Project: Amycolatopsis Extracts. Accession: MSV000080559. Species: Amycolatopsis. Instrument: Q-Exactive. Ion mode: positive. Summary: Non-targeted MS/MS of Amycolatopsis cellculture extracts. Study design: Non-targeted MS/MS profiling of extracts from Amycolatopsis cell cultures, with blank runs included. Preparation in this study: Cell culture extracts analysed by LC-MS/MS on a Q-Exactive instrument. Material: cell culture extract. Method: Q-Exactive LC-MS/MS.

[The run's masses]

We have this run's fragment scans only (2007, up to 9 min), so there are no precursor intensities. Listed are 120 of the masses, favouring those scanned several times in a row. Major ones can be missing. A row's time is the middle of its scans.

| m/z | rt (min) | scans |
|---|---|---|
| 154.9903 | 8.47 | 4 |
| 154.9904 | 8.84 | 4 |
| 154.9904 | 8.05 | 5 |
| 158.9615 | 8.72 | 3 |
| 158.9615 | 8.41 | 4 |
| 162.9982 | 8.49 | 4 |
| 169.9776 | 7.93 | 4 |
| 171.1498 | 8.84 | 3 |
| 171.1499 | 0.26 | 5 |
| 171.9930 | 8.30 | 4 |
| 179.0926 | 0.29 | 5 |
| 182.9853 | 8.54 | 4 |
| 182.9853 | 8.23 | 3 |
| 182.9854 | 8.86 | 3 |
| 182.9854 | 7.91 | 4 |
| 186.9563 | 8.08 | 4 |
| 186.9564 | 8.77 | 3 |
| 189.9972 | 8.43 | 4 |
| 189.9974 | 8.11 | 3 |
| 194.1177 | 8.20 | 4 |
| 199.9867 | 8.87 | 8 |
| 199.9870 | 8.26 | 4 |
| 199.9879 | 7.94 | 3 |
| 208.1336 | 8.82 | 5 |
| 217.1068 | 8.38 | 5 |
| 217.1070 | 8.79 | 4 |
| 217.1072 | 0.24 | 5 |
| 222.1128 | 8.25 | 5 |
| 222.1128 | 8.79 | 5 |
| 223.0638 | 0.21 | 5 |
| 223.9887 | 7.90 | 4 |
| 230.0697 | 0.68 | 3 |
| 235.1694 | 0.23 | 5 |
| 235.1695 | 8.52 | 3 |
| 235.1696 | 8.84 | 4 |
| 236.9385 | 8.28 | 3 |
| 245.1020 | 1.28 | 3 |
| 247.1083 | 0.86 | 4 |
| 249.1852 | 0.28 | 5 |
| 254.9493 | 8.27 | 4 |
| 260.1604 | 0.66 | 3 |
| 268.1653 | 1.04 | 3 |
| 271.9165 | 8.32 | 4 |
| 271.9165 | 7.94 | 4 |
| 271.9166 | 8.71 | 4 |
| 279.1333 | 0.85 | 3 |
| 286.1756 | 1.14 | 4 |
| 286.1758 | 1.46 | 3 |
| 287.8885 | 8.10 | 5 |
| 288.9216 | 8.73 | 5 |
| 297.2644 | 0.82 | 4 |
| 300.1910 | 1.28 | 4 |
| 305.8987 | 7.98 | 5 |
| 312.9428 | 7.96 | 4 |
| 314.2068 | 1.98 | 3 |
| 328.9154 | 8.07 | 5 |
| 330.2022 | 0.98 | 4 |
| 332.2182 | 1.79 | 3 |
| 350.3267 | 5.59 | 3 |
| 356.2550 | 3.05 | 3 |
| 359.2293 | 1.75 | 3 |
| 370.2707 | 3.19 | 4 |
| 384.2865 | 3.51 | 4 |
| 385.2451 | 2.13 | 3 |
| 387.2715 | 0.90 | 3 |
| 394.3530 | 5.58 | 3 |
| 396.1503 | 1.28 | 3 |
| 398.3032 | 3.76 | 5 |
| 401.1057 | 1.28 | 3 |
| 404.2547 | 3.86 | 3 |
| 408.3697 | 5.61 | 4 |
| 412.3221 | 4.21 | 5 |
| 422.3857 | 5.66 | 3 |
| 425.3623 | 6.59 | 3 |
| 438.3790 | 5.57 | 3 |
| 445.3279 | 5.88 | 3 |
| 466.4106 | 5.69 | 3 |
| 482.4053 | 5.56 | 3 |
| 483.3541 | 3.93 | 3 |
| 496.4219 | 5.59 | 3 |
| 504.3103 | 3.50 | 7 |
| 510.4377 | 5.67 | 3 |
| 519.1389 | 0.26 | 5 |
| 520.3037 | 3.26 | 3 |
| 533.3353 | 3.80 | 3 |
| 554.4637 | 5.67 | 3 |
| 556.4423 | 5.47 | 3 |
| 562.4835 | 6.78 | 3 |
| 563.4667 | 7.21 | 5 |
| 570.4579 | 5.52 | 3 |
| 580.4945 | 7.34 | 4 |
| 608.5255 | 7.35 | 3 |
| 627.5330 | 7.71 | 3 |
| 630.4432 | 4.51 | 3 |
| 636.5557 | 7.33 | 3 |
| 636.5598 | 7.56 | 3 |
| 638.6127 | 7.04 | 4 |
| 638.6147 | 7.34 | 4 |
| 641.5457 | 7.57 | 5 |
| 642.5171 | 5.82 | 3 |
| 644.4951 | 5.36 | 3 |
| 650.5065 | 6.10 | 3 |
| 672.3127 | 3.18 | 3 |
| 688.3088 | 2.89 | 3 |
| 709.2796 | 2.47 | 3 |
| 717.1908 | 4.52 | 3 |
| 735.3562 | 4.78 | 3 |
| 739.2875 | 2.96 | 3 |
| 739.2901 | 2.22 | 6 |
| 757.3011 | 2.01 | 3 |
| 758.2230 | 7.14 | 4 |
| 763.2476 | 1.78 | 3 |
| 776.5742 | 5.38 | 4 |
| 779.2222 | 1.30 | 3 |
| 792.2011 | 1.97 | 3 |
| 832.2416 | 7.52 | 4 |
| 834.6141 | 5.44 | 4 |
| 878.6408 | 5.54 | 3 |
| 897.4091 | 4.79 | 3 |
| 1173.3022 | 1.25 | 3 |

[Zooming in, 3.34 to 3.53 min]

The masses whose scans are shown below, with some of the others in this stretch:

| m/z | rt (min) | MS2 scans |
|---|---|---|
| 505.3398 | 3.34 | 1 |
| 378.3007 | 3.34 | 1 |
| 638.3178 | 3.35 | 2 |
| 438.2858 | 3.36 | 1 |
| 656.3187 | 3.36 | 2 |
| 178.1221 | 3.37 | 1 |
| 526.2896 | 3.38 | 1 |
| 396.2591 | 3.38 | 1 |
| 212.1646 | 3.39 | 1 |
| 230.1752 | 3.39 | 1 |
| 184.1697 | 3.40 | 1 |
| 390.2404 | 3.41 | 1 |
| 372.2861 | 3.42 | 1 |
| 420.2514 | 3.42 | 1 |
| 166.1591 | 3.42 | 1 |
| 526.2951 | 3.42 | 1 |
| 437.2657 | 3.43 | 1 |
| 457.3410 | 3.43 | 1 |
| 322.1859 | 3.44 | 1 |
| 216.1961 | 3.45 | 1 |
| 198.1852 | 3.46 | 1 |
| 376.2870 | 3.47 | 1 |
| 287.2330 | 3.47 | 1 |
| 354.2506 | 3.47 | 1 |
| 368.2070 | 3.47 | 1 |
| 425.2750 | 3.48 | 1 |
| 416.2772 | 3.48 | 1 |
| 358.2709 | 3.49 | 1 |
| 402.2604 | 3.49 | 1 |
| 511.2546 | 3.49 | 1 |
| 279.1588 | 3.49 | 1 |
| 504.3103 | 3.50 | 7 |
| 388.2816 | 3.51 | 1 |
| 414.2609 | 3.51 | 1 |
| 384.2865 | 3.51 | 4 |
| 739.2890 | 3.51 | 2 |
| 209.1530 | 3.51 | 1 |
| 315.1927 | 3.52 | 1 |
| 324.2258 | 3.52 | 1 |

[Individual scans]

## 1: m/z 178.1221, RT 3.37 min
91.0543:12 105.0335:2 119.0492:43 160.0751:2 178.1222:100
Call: Composition C11H16NO+; not identified further. Estimated probability 0.99.
Peak assignments: 178.1222 precursor; 119.0492 C8H7O+ (loss of C3H9N); 105.0335 C7H5O+ (loss of C4H11N); 91.0543 C7H7+ (loss of C4H9NO)
Possible structures for C11H16NO [M]+ (probability): 0.19 trimethyl(phenacyl)azanium, C[N+](C)(C)CC(=O)c1ccccc1; 0.06 [(E)-2-(4-hydroxyphenyl)ethenyl]-trimethylazanium, C[N+](C)(C)C=Cc1ccc(O)cc1; 0.06 trimethyl-(4-methylbenzoyl)azanium, Cc1ccc(C(=O)[N+](C)(C)C)cc1; 0.04 (2-formylphenyl)methyl-trimethylazanium, C[N+](C)(C)Cc1ccccc1C=O; 0.65 not listed

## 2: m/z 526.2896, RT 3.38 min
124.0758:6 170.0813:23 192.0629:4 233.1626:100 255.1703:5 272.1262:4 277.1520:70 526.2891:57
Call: Best ion formula, uncertain: C27H41N3NaO6+. Estimated probability 0.81.
Peak assignments: 526.2891 precursor; 277.1520 C13H22N2NaO3+; 272.1262 C14H19NNaO3+; 255.1703 C13H23N2O3+; 233.1626 C12H22N2NaO+; 170.0813 C8H12NO3+; 124.0758 C7H10NO+

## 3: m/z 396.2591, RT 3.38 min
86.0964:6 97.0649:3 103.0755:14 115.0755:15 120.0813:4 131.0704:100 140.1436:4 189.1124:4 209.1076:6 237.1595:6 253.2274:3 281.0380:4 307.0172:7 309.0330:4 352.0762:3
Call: Best ion formula, uncertain: C18H38NO8+. Estimated probability 0.65.
Peak assignments: 189.1124 C9H17O4+; 131.0704 C6H11O3+; 115.0755 C6H11O2+; 103.0755 C5H11O2+

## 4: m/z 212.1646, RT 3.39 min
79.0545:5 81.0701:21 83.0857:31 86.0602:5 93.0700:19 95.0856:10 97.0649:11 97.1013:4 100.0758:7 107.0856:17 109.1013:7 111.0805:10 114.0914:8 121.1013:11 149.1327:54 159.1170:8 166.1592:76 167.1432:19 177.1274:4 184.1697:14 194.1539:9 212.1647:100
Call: Composition C12H22NO2+; not identified further. Estimated probability 1.00.
Peak assignments: 212.1647 precursor; 194.1539 C12H20NO+ (loss of H2O); 184.1697 C11H22NO+ (loss of CO); 177.1274 C12H17O+ (loss of H2O + NH3); 167.1432 C11H19O+ (loss of CH3NO); 166.1592 C11H20N+ (loss of CH2O2); 159.1170 C12H15+ (loss of 2 H2O + NH3); 149.1327 C11H17+ (loss of CH5NO2); 121.1013 C9H13+ (loss of C3H9NO2); 114.0914 C6H12NO+ (loss of C6H10O); 111.0805 C7H11O+ (loss of C5H11NO); 109.1013 C8H13+ (loss of C4H9NO2); 107.0856 C8H11+ (loss of C4H11NO2); 100.0758 C5H10NO+ (loss of C7H12O); 97.1013 C7H13+ (loss of C5H9NO2); 97.0649 C6H9O+ (loss of C6H13NO); 95.0856 C7H11+ (loss of C5H11NO2); 93.0700 C7H9+ (loss of C5H13NO2); 86.0602 C4H8NO+ (loss of C8H14O); 83.0857 C6H11+ (loss of C6H11NO2); 81.0701 C6H9+ (loss of C6H13NO2); 79.0545 C6H7+ (loss of C6H15NO2)

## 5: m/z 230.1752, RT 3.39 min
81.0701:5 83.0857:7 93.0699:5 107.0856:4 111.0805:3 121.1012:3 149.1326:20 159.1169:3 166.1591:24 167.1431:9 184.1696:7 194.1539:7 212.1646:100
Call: C12H24NO3+; most likely C12H23NO3 as [M+H]+. No structure assigned. Estimated probability 0.98. Likely class: Fatty Acyls.
Peak assignments: 212.1646 C12H22NO2+ (loss of H2O); 194.1539 C12H20NO+ (loss of 2 H2O); 184.1696 C11H22NO+ (loss of CH2O2); 167.1431 C11H19O+ (loss of CH5NO2); 166.1591 C11H20N+ (loss of CH2O2 + H2O); 149.1326 C11H17+; 107.0856 C8H11+; 93.0699 C7H9+; 83.0857 C6H11+ (loss of C6H13NO3); 81.0701 C6H9+ (loss of C6H15NO3)
Possible structures for C12H23NO3 [M+H]+ (probability): 0.21 12-amino-12-oxododecanoic acid, NC(=O)CCCCCCCCCCC(=O)O (in silico); 0.79 not listed

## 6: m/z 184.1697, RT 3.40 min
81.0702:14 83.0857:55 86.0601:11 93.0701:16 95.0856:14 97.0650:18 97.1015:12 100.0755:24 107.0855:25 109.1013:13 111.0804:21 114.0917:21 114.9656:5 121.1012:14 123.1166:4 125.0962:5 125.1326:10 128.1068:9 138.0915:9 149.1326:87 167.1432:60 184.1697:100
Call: Composition C11H22NO+; not identified further. Estimated probability 1.00.
Peak assignments: 184.1697 precursor; 167.1432 C11H19O+ (loss of NH3); 149.1326 C11H17+ (loss of H2O + NH3); 128.1068 C7H14NO+ (loss of C4H8); 125.1326 C9H17+ (loss of C2H5NO); 125.0962 C8H13O+ (loss of C3H9N); 123.1166 C9H15+ (loss of C2H7NO); 121.1012 C9H13+; 114.0917 C6H12NO+ (loss of C5H10); 111.0804 C7H11O+ (loss of C4H11N); 109.1013 C8H13+ (loss of C3H9NO); 107.0855 C8H11+; 100.0755 C5H10NO+ (loss of C6H12); 97.1015 C7H13+ (loss of C4H9NO); 97.0650 C6H9O+ (loss of C5H13N); 95.0856 C7H11+ (loss of C4H11NO); 93.0701 C7H9+; 86.0601 C4H8NO+ (loss of C7H14); 83.0857 C6H11+ (loss of C5H11NO); 81.0702 C6H9+ (loss of C5H13NO)

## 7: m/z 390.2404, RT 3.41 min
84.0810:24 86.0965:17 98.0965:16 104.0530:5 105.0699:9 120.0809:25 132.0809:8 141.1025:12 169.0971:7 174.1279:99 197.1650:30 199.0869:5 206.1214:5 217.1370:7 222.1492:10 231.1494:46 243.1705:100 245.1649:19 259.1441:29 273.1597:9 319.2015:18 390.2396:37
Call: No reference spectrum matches. No confident formula. Small ions: 174.1279 C12H16N+, 132.0809 C9H10N+, 120.0809 C8H10N+, 105.0699 C8H9+, 98.0965 C6H12N+, 86.0965 C5H12N+, 84.0810 C5H10N+. Possible markers: 120.0809 (phenylalanine immonium), 86.0965 (leucine or isoleucine immonium), 84.0810 (lysine or pipecolate immonium).

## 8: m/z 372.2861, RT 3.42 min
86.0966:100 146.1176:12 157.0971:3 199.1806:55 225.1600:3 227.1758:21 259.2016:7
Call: C19H38N3O4+; most likely C19H37N3O4 as [M+H]+. No structure assigned. Estimated probability 0.99.
Peak assignments: 259.2016 C13H27N2O3+ (loss of C6H11NO); 227.1758 C12H23N2O2+ (loss of C7H15NO2); 199.1806 C11H23N2O+ (loss of C8H15NO3); 146.1176 C7H16NO2+; 86.0966 C5H12N+

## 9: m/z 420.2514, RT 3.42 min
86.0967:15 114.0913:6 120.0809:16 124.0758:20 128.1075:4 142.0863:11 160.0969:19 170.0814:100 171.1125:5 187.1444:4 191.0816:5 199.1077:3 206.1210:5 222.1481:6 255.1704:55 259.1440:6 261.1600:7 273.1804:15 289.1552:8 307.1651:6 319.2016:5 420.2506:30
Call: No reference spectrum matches. No confident formula. Small ions: 120.0809 C8H10N+, 86.0967 C5H12N+. Possible markers: 120.0809 (phenylalanine immonium), 86.0967 (leucine or isoleucine immonium).

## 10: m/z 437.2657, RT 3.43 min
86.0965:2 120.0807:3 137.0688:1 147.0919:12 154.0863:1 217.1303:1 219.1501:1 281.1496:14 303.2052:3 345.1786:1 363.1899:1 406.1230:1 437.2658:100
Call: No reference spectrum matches. Tentative formulas, best first: C23H37N2O6+ 0.16. Small ions: 147.0919 C9H11N2+, 120.0807 C8H10N+, 86.0965 C5H12N+. Possible markers: 120.0807 (phenylalanine immonium).

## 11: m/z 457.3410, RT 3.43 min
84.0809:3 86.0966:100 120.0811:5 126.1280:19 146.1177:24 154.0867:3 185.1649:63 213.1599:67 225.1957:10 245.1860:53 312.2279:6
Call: C23H45N4O5+; most likely C23H44N4O5 as [M+H]+. No structure assigned. Estimated probability 0.96.
Peak assignments: 312.2279 C16H30N3O3+ (loss of C7H15NO2); 245.1860 C12H25N2O3+; 225.1957 C13H25N2O+; 213.1599 C11H21N2O2+; 185.1649 C10H21N2O+; 146.1177 C7H16NO2+; 126.1280 C8H16N+; 120.0811 C8H10N+; 86.0966 C5H12N+

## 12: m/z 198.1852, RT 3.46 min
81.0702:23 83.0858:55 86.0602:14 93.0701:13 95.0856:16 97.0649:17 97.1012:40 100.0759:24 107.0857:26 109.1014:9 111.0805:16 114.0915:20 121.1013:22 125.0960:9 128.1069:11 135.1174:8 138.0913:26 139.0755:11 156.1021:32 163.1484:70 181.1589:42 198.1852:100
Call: Composition C12H24NO+; not identified further. Estimated probability 1.00.
Peak assignments: 198.1852 precursor; 181.1589 C12H21O+ (loss of NH3); 163.1484 C12H19+ (loss of H2O + NH3); 135.1174 C10H15+; 128.1069 C7H14NO+ (loss of C5H10); 125.0960 C8H13O+ (loss of C4H11N); 121.1013 C9H13+; 114.0915 C6H12NO+ (loss of C6H12); 111.0805 C7H11O+ (loss of C5H13N); 109.1014 C8H13+ (loss of C4H11NO); 107.0857 C8H11+; 100.0759 C5H10NO+ (loss of C7H14); 97.1012 C7H13+ (loss of C5H11NO); 97.0649 C6H9O+ (loss of C6H15N); 95.0856 C7H11+ (loss of C5H13NO); 93.0701 C7H9+; 86.0602 C4H8NO+ (loss of C8H16); 83.0858 C6H11+ (loss of C6H13NO); 81.0702 C6H9+ (loss of C6H15NO)

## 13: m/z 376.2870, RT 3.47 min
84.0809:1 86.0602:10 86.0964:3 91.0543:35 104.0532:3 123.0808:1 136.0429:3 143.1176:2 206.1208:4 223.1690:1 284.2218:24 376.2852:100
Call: Composition C23H38NO3+; not identified further. Estimated probability 1.00.
Peak assignments: 376.2852 precursor; 284.2218 C16H30NO3+ (loss of C7H8); 91.0543 C7H7+; 86.0964 C5H12N+; 86.0602 C4H8NO+

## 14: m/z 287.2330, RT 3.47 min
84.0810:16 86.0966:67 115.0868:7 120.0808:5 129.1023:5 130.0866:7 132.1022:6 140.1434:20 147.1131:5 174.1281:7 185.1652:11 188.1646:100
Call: C15H31N2O3+; most likely C15H30N2O3 as [M+H]+. No structure assigned. Estimated probability 0.94. Likely class: Carboxylic acids and derivatives.
Peak assignments: 188.1646 C10H22NO2+ (loss of C5H9NO); 185.1652 C10H21N2O+ (loss of C5H10O2); 174.1281 C12H16N+; 147.1131 C6H15N2O2+ (loss of C9H16O); 140.1434 C9H18N+ (loss of C6H13NO3); 132.1022 C6H14NO2+ (loss of C9H17NO); 130.0866 C6H12NO2+ (loss of C9H19NO); 129.1023 C6H13N2O+ (loss of C9H18O2); 120.0808 C8H10N+; 115.0868 C5H11N2O+ (loss of C10H20O2); 86.0966 C5H12N+; 84.0810 C5H10N+

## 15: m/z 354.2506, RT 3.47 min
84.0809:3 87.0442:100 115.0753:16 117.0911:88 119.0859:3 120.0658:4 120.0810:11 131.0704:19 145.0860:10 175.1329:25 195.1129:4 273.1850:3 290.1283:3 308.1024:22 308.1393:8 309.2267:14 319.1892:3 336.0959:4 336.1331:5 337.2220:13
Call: C16H36NO7+; most likely C16H32O7 as [M+NH4]+. No structure assigned. Estimated probability 0.94.
Peak assignments: 337.2220 C16H33O7+ (loss of NH3); 309.2267 C15H33O6+ (loss of CH3NO); 175.1329 C9H19O3+ (loss of C7H17NO4); 145.0860 C7H13O3+; 131.0704 C6H11O3+; 117.0911 C6H13O2+; 115.0753 C6H11O2+; 87.0442 C4H7O2+
Possible structures for C16H32O7 [M+NH4]+ (probability): 0.08 CC(O)COC(C)COC(C)COC(C)COC(C)COC=O (in silico); 0.06 O=COCCCOCCCOCCCOCCCOCCCO (in silico); 0.86 not listed

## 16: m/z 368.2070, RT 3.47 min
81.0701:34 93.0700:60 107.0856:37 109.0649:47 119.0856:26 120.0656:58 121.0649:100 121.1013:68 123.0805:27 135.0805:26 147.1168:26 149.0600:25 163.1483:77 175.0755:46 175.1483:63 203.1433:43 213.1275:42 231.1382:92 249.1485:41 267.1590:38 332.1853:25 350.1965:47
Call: C19H30NO6+; most likely C19H29NO6 as [M+H]+. No structure assigned. Estimated probability 0.98.
Peak assignments: 350.1965 C19H28NO5+ (loss of H2O); 332.1853 C19H26NO4+ (loss of 2 H2O); 267.1590 C15H23O4+ (loss of C4H7NO2); 249.1485 C15H21O3+ (loss of C4H9NO3); 231.1382 C15H19O2+ (loss of C4H11NO4); 203.1433 C14H19O+ (loss of C5H11NO5); 175.1483 C13H19+ (loss of C6H11NO6); 175.0755 C11H11O2+ (loss of C8H19NO4); 163.1483 C12H19+; 149.0600 C9H9O2+; 147.1168 C11H15+; 135.0805 C9H11O+; 123.0805 C8H11O+; 121.1013 C9H13+; 121.0649 C8H9O+; 120.0656 C4H10NO3+; 119.0856 C9H11+; 109.0649 C7H9O+; 107.0856 C8H11+; 93.0700 C7H9+; 81.0701 C6H9+

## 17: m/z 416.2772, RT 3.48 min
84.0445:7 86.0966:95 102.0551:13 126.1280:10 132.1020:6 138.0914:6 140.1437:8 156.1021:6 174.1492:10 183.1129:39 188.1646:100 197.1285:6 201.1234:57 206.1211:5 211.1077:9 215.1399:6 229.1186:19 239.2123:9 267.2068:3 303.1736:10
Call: C20H38N3O6+; most likely C20H37N3O6 as [M+H]+. No structure assigned. Estimated probability 0.95. Likely class: Polypeptides.
Peak assignments: 239.2123 C14H27N2O+ (loss of C6H11NO5); 229.1186 C10H17N2O4+ (loss of C10H21NO2); 215.1399 C10H19N2O3+; 211.1077 C10H15N2O3+; 201.1234 C9H17N2O3+; 197.1285 C10H17N2O2+; 188.1646 C10H22NO2+; 183.1129 C9H15N2O2+; 174.1492 C9H20NO2+; 156.1021 C8H14NO2+; 140.1437 C9H18N+; 138.0914 C8H12NO+; 132.1020 C6H14NO2+; 126.1280 C8H16N+; 102.0551 C4H8NO2+; 86.0966 C5H12N+; 84.0445 C4H6NO+

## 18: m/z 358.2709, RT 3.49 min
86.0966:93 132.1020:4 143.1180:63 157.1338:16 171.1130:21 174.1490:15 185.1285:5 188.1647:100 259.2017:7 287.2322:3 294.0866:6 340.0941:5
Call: C18H36N3O4+; most likely C18H35N3O4 as [M+H]+. No structure assigned. Estimated probability 0.99. Likely class: Polypeptides.
Peak assignments: 259.2017 C13H27N2O3+ (loss of C5H9NO); 188.1647 C10H22NO2+ (loss of C8H14N2O2); 185.1285 C9H17N2O2+ (loss of C9H19NO2); 174.1490 C9H20NO2+ (loss of C9H16N2O2); 171.1130 C8H15N2O2+ (loss of C10H21NO2); 157.1338 C8H17N2O+; 143.1180 C7H15N2O+; 132.1020 C6H14NO2+; 86.0966 C5H12N+

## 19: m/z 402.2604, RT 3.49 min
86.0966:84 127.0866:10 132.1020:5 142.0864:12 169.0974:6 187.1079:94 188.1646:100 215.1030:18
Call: C19H36N3O6+; most likely C19H35N3O6 as [M+H]+. No structure assigned. Estimated probability 0.99.
Peak assignments: 215.1030 C9H15N2O4+ (loss of C10H21NO2); 188.1646 C10H22NO2+; 187.1079 C8H15N2O3+; 169.0974 C8H13N2O2+; 142.0864 C7H12NO2+; 132.1020 C6H14NO2+; 127.0866 C6H11N2O+; 86.0966 C5H12N+

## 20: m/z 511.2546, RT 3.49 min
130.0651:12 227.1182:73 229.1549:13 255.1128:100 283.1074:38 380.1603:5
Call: C27H35N4O6+; most likely C27H34N4O6 as [M+H]+. No structure assigned. Estimated probability 0.95.
Peak assignments: 380.1603 C21H22N3O4+ (loss of C6H13NO2); 283.1074 C16H15N2O3+; 255.1128 C15H15N2O2+; 229.1549 C11H21N2O3+; 227.1182 C14H15N2O+; 130.0651 C9H8N+

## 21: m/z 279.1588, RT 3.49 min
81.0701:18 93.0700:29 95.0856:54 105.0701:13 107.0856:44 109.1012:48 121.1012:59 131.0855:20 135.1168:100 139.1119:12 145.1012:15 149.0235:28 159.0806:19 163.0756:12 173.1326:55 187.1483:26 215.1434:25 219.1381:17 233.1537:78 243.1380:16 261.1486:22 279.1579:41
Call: C16H23O4+; most likely C16H22O4 as [M+H]+. No structure assigned. Estimated probability 0.81.
Peak assignments: 279.1579 precursor; 261.1486 C16H21O3+ (loss of H2O); 243.1380 C16H19O2+ (loss of 2 H2O); 233.1537 C15H21O2+ (loss of CH2O2); 219.1381 C14H19O2+ (loss of C2H4O2); 215.1434 C15H19O+ (loss of CH2O2 + H2O); 187.1483 C14H19+ (loss of C2H4O4); 173.1326 C13H17+ (loss of C3H6O4); 163.0756 C10H11O2+ (loss of C6H12O2); 159.0806 C11H11O+ (loss of C5H12O3); 149.0235 C8H5O3+ (loss of C8H18O); 145.1012 C11H13+ (loss of C5H10O4); 139.1119 C9H15O+ (loss of C7H8O3); 135.1168 C10H15+ (loss of C6H8O4); 131.0855 C10H11+ (loss of C6H12O4); 121.1012 C9H13+ (loss of C7H10O4); 109.1012 C8H13+ (loss of C8H10O4); 107.0856 C8H11+ (loss of C8H12O4); 105.0701 C8H9+ (loss of C8H14O4); 95.0856 C7H11+ (loss of C9H12O4); 93.0700 C7H9+ (loss of C9H14O4); 81.0701 C6H9+ (loss of C10H14O4)

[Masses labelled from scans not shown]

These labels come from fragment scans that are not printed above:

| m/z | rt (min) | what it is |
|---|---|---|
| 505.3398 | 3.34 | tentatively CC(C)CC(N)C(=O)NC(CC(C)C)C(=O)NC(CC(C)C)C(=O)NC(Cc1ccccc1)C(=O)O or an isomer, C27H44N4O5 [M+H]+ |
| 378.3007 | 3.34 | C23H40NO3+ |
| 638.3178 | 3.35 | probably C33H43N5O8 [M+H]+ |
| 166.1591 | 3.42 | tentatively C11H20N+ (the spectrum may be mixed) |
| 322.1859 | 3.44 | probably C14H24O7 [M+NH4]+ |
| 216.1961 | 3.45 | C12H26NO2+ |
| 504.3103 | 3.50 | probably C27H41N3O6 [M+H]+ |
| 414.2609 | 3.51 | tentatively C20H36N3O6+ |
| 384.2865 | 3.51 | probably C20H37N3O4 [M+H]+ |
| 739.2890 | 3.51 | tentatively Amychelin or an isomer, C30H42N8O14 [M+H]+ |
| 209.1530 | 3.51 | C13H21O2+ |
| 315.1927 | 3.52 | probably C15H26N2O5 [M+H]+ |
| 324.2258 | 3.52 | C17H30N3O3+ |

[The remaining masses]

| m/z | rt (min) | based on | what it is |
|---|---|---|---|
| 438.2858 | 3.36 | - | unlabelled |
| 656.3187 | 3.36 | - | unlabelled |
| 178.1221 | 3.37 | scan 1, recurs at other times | C11H16NO+ (perhaps background, or a peak's tail) |
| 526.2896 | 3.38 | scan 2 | tentatively C27H41N3NaO6+ |
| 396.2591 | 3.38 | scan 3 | tentatively C18H38NO8+ |
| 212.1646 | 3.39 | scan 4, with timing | probably [M+H-H2O]+ of the molecule that gives 230.1752 (C12H23NO3) |
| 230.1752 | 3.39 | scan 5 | probably C12H23NO3 [M+H]+ |
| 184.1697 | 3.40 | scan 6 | C11H22NO+ |
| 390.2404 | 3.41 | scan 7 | unlabelled |
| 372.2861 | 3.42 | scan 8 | probably C19H37N3O4 [M+H]+ |
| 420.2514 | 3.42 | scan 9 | unlabelled |
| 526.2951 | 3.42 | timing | probably [M+Na]+ of the molecule that gives 504.3103 (C27H41N3O6) |
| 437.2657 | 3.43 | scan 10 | unlabelled |
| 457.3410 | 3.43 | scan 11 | probably C23H44N4O5 [M+H]+ |
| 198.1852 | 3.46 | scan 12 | C12H24NO+ |
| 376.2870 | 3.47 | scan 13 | C23H38NO3+ |
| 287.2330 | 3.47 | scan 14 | probably C15H30N2O3 [M+H]+ |
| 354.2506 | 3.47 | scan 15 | probably C16H32O7 [M+NH4]+ |
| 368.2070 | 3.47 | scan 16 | probably C19H29NO6 [M+H]+ |
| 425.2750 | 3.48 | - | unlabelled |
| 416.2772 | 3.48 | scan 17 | probably C20H37N3O6 [M+H]+ |
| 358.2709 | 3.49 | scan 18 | probably C18H35N3O4 [M+H]+ |
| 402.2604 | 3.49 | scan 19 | probably C19H35N3O6 [M+H]+ |
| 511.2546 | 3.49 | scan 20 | probably C27H34N4O6 [M+H]+ |
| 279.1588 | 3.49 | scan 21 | probably C16H22O4 [M+H]+ |
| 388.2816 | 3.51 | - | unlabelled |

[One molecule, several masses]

- At 3.39 min, 2 masses probably come from one molecule, C12H23NO3: 230.1752 [M+H]+ and 212.1646 [M+H-H2O]+.
- At 3.50 min, 2 masses probably come from one molecule, C27H41N3O6: 504.3103 [M+H]+ and 526.2951 [M+Na]+.